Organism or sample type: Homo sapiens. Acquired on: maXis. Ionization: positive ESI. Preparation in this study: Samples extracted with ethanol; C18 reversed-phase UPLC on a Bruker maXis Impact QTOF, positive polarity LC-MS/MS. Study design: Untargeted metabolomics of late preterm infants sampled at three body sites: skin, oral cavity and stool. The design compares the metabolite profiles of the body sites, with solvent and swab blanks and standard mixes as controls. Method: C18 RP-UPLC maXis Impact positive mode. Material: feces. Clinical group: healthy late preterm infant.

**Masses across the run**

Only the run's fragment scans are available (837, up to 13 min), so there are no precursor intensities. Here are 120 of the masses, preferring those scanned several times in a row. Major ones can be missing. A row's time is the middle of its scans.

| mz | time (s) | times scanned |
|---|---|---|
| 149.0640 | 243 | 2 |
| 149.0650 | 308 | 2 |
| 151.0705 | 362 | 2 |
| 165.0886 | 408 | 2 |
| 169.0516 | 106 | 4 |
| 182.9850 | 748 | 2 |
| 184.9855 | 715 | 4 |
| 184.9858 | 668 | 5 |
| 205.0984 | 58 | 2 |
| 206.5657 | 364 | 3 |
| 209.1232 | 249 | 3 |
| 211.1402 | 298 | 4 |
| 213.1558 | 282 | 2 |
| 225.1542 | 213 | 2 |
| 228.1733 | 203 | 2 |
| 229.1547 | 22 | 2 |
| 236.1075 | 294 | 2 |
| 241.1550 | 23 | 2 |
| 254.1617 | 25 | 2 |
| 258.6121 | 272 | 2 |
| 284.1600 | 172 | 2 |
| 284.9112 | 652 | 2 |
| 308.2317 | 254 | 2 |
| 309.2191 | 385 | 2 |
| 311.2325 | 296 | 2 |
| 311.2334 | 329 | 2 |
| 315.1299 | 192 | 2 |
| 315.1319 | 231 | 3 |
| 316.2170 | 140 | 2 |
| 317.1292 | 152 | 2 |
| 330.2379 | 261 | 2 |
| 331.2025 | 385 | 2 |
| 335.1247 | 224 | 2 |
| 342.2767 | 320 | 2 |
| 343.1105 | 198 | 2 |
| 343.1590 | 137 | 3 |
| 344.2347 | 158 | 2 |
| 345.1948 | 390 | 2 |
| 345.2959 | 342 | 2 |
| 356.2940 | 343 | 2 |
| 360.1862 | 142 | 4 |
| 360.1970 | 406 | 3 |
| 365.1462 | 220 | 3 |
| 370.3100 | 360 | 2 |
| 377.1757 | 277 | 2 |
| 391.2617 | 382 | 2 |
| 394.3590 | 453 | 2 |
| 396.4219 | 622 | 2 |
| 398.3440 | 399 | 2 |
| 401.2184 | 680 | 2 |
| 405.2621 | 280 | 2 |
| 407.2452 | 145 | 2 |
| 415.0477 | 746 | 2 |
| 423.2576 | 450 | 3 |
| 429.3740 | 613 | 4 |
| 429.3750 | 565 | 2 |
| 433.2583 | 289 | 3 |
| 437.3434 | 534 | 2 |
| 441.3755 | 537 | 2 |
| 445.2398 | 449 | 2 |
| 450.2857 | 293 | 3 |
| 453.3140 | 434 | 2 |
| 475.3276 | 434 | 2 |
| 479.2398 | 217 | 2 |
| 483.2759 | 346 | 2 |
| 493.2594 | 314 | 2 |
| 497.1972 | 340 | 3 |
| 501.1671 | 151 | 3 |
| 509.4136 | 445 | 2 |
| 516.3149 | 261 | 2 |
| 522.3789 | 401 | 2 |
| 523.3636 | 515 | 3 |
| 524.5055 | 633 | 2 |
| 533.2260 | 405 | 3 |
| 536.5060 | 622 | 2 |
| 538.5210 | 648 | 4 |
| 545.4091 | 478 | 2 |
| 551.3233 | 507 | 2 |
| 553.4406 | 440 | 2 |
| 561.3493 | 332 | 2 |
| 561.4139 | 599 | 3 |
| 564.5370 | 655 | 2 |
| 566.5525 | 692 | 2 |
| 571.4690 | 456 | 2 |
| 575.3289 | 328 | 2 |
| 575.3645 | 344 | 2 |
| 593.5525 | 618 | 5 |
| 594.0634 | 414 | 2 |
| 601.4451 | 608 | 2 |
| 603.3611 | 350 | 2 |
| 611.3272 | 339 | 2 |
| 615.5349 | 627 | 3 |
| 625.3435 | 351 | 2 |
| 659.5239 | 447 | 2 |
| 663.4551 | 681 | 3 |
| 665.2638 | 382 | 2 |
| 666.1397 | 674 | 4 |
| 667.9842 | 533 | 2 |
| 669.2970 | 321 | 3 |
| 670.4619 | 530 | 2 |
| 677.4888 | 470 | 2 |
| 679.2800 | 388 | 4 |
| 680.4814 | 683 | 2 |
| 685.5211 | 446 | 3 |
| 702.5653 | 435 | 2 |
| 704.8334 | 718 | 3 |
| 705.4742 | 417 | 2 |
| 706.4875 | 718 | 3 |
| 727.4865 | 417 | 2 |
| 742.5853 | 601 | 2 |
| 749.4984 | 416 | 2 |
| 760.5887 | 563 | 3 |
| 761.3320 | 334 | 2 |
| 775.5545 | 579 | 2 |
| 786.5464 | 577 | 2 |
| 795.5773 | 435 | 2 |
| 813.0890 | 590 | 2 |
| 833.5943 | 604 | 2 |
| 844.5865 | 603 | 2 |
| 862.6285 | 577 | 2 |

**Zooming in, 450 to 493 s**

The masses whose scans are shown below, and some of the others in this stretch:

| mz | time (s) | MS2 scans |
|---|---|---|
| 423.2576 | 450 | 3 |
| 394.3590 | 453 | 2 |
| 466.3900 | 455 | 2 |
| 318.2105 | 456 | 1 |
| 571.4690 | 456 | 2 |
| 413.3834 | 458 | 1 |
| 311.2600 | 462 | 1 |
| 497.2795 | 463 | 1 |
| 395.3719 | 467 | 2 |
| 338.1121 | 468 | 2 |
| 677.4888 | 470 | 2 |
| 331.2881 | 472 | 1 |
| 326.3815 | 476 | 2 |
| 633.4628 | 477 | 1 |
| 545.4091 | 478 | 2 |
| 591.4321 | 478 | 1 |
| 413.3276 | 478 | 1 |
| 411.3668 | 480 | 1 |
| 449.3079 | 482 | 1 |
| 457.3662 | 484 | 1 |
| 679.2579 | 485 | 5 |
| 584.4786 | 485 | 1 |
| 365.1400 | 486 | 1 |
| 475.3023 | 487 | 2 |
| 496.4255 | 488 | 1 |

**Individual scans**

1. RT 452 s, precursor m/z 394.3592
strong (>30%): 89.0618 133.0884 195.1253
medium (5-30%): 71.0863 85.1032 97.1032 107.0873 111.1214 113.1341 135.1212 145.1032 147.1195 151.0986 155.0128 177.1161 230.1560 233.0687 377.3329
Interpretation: Precursor loses NH3 to 377.3329. By mass alone: 113.1341 C8H17+, 107.0873 C8H11+, 97.1032 C7H13+, 89.0618 C4H9O2+, 85.1032 C6H13+, 71.0863 C5H11+.

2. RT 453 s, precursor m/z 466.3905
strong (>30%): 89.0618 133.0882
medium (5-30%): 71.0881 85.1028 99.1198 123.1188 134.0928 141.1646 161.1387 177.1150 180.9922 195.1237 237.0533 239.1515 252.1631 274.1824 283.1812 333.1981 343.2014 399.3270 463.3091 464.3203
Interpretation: By mass alone: 141.1646 C10H21+, 123.1188 C9H15+, 89.0618 C4H9O2+, 85.1028 C6H13+.

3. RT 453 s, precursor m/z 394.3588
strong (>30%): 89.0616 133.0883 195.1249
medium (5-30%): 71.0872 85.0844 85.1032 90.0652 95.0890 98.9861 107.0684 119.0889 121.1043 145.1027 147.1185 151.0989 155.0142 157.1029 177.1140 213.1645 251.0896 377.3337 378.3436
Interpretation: Precursor loses NH3 to 377.3337. By mass alone: 89.0616 C4H9O2+, 85.1032 C6H13+, 71.0872 C5H11+.

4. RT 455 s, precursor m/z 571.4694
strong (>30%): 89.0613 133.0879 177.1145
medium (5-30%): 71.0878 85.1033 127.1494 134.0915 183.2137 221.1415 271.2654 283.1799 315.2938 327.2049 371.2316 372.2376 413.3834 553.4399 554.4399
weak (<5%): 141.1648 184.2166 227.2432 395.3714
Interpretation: By mass alone: 127.1494 C9H19+, 89.0613 C4H9O2+.

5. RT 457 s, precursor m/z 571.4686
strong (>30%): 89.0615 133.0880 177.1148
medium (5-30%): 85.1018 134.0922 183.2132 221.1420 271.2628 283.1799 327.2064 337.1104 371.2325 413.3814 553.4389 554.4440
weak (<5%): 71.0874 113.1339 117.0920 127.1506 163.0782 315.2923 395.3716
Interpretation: By mass alone: 89.0615 C4H9O2+, 85.1018 C6H13+.

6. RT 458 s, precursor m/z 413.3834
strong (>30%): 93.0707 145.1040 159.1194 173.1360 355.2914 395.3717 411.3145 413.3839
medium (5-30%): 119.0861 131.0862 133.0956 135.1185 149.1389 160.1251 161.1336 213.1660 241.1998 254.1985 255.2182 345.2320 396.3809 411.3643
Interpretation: Ion formula C29H49O+; adduct and structure open. This scan alone may not settle the call.

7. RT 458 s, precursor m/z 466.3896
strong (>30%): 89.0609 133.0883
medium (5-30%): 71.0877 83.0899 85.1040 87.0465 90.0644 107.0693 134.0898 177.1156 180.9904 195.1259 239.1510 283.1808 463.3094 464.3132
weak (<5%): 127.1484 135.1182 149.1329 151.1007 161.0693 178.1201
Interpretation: By mass alone: 107.0693 C4H11O3+, 89.0609 C4H9O2+.

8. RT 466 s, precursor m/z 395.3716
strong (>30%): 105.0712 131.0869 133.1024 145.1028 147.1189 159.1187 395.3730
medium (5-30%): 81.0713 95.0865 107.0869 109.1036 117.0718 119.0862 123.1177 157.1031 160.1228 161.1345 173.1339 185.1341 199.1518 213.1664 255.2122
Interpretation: Tentative composition C29H47+. Confidence 0.89. Likely class: Steroids and steroid derivatives. This scan alone may not settle the call.
Annotated peaks:
- 81.0713: C6H9+
- 95.0865: C7H11+
- 105.0712: C8H9+
- 107.0869: C8H11+
- 117.0718: C9H9+
- 119.0862: C9H11+
- 123.1177: C9H15+
- 131.0869: C10H11+
- 133.1024: C10H13+
- 145.1028: C11H13+
- 147.1189: C11H15+
- 157.1031: C12H13+
- 159.1187: C12H15+
- 161.1345: C12H17+
- 173.1339: C13H17+
- 185.1341: C14H17+
- 213.1664: C16H21+
- 255.2122: C19H27+

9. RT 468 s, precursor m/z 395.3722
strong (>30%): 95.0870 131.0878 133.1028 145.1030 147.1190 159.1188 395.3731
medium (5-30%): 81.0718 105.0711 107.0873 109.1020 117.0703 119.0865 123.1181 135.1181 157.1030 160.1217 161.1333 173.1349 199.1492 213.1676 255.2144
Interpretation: Tentative composition C29H47+. This scan alone may not settle the call. Confidence 0.89.
Annotated peaks:
- 81.0718: C6H9+
- 95.0870: C7H11+
- 105.0711: C8H9+
- 107.0873: C8H11+
- 109.1020: C8H13+
- 117.0703: C9H9+
- 119.0865: C9H11+
- 123.1181: C9H15+
- 133.1028: C10H13+
- 135.1181: C10H15+
- 145.1030: C11H13+
- 147.1190: C11H15+
- 157.1030: C12H13+
- 159.1188: C12H15+
- 161.1333: C12H17+
- 173.1349: C13H17+
- 199.1492: C15H19+

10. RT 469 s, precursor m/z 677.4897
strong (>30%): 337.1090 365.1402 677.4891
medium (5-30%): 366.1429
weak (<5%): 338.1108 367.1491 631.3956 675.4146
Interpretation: Tentative composition C34H70NaO11+. This ion alone may not settle the call.

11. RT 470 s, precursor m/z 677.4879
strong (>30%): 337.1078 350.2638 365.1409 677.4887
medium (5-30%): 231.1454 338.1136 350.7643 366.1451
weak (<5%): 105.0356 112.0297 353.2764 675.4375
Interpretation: Tentative composition C34H70NaO11+. This ion alone may not settle the call. Confidence 0.71.

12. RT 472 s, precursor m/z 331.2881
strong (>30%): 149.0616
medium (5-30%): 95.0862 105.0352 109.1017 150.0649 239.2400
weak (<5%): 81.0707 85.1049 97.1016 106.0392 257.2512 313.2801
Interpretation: Ion formula C19H39O4+; adduct and structure open. This scan alone may not settle the call. Much of the strong signal is not assigned to this ion.

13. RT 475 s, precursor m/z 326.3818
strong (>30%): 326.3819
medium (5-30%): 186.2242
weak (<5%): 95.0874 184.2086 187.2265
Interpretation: Tentative composition C22H48N+. This scan alone may not settle the call.

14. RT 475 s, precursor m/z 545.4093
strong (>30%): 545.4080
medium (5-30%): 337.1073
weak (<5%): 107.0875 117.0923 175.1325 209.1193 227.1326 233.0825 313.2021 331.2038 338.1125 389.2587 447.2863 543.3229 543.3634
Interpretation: Tentative composition C28H58NaO8+. This ion alone may not settle the call.

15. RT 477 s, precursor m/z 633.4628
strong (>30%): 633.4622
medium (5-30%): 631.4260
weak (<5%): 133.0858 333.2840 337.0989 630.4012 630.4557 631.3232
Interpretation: Tentative composition C32H66NaO10+. This ion alone may not settle the call.

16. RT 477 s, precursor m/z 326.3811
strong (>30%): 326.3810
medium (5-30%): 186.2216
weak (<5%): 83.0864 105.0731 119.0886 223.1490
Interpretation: Tentative composition C22H48N+. Confidence 0.78. Likely class: Organonitrogen compounds.
Annotated peaks:
- 83.0864: C6H11+
- 186.2216: C12H28N+
- 326.3810: C22H48N+ precursor
Ranked candidates for C22H48N [M]+:
- 0.44 Didecyl-dimethylammonium, CCCCCCCCCC[N+](C)(C)CCCCCCCCCC
- 0.56 other

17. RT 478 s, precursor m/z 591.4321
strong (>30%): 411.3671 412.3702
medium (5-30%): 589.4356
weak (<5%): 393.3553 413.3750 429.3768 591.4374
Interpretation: Ion C35H59O7+, likely [M+H]+ of C35H58O7; structure open. This scan alone may not settle the call. Confidence 0.76.
Annotated peaks:
- 411.3671: C29H47O+
Ranked candidates for C35H58O7 [M+H]+:
- 0.34 CCC(CCC(C)C1CCC2C3C(=O)C=C4CC(OC5OC(CO)C(O)C(O)C5O)CCC4(C)C3CCC12C)C(C)C
- 0.66 other

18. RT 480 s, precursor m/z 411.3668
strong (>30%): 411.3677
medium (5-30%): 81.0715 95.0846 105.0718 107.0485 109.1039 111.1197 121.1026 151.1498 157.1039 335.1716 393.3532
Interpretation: Tentative composition C29H47O+. This scan alone may not settle the call. Confidence 0.75.
Annotated peaks:
- 81.0715: C6H9+
- 95.0846: C7H11+
- 105.0718: C8H9+
- 107.0485: C7H7O+
- 121.1026: C9H13+
- 151.1498: C11H19+
- 393.3532: C29H45+ (loss of H2O)
- 411.3677: C29H47O+ precursor
Ranked candidates for C29H46O [M+H]+:
- 0.08 7-dehydroporiferasterol, CCC(C=CC(C)C1CCC2C3=CC=C4CC(O)CCC4(C)C3CCC21C)C(C)C
- 0.08 CCC(C=CC(C)C1CCC2C3C=CC4CC(O)CCC4(C)C3=CCC12C)C(C)C
- 0.05 Stigmasta-7,22E,25-trien-3beta-ol, C=C(C)C(C=CC(C)C1CCC2C3=CCC4CC(O)CCC4(C)C3CCC21C)CC
- 0.79 other

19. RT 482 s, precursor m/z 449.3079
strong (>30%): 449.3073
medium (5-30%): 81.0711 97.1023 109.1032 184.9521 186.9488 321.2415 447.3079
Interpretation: Tentative composition C28H42NaO3+. This ion alone may not settle the call.

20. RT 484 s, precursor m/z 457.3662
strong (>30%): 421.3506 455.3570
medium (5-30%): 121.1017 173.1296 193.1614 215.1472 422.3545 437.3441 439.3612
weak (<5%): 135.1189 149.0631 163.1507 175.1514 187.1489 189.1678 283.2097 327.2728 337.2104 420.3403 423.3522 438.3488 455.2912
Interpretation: Formula candidates: C30H49O3+ 0.50. The first would be C30H48O3 as [M+H]+. If C30H49O3+: fragment formulas: 439.3612 C30H47O2+, 421.3506 C30H45O+, 187.1489 C14H19+, 121.1017 C9H13+.

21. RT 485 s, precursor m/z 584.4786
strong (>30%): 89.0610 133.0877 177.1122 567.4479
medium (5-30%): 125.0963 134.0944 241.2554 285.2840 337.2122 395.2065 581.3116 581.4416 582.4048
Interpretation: Tentatively CCCCCCCCCCCCCCOCCOCCOCCOCCOCCOCCOCCOCCO or a related isomer (C30H62O9, [M+NH4]+). This scan alone may not settle the call. Confidence 0.53.
Annotated peaks:
- 89.0610: C4H9O2+
- 125.0963: C8H13O+
- 133.0877: C6H13O3+
- 177.1122: C8H17O4+
- 241.2554: C16H33O+
- 567.4479: C30H63O9+ (loss of NH3)

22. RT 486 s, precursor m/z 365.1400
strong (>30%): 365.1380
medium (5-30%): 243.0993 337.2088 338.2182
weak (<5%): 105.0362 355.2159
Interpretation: Tentative composition C20H22NaO5+. This scan alone may not settle the call.

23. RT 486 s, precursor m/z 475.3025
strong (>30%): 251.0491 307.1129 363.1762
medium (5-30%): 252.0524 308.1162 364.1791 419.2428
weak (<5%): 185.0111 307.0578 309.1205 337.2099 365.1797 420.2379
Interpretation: Ion C28H44O4P+, likely [M+H]+ of C28H43O4P; structure open. Confidence 0.89.
Annotated peaks:
- 307.1129: C16H20O4P+
- 363.1762: C20H28O4P+

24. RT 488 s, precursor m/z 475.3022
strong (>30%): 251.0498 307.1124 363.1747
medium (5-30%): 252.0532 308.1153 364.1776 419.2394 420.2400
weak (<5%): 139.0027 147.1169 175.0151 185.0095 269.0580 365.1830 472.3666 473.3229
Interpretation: Ion C28H44O4P+, likely [M+H]+ of C28H43O4P; structure open. Confidence 0.90. Likely class: Organic phosphoric acids and derivatives.
Annotated peaks:
- 147.1169: C11H15+
- 307.1124: C16H20O4P+
- 363.1747: C20H28O4P+
- 419.2394: C24H36O4P+ (loss of C4H8)

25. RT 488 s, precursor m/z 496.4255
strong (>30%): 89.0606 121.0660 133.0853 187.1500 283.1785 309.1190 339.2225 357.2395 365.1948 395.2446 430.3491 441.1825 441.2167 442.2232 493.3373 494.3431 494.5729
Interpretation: Tentative composition C26H58NO7+. This scan alone may not settle the call. Much of the strong signal is not assigned to this ion.

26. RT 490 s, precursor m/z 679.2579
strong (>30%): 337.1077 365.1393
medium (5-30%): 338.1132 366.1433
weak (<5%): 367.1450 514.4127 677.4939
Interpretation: Formula candidates: C31H44NaO15+ 0.11.

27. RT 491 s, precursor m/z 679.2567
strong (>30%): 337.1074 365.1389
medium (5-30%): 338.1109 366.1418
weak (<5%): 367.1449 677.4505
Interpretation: Formula candidates: C33H43O15+ 0.28; C28H43N2O17+ 0.09.

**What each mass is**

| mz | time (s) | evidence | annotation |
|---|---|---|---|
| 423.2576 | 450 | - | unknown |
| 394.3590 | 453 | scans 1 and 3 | unknown |
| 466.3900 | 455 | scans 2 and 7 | unknown |
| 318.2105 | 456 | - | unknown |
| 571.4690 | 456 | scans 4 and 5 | unknown |
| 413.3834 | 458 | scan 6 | probably C29H49O+ |
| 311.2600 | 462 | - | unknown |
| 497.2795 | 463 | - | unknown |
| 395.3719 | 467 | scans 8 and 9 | tentatively C29H47+ |
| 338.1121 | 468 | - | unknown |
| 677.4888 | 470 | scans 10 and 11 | tentatively C34H70NaO11+ |
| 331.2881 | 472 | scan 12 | probably C19H39O4+ (the spectrum may be mixed) |
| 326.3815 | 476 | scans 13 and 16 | tentatively C22H48N+ |
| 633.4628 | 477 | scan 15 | tentatively C32H66NaO10+ |
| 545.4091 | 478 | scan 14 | tentatively C28H58NaO8+ |
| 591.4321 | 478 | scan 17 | probably C35H58O7 [M+H]+ |
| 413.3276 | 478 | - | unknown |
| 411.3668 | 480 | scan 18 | tentatively C29H47O+ |
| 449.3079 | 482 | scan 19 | tentatively C28H42NaO3+ |
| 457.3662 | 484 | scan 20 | unknown |
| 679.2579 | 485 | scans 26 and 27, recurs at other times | unknown (perhaps background, or a peak's tail) |
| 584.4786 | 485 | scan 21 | tentatively CCCCCCCCCCCCCCOCCOCCOCCOCCOCCOCCOCCOCCO or an isomer, C30H62O9 [M+NH4]+, usually a lab contaminant |
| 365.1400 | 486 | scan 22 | tentatively C20H22NaO5+ |
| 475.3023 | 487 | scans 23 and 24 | probably C28H43O4P [M+H]+ |
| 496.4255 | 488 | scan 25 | tentatively C26H58NO7+ (the spectrum may be mixed) |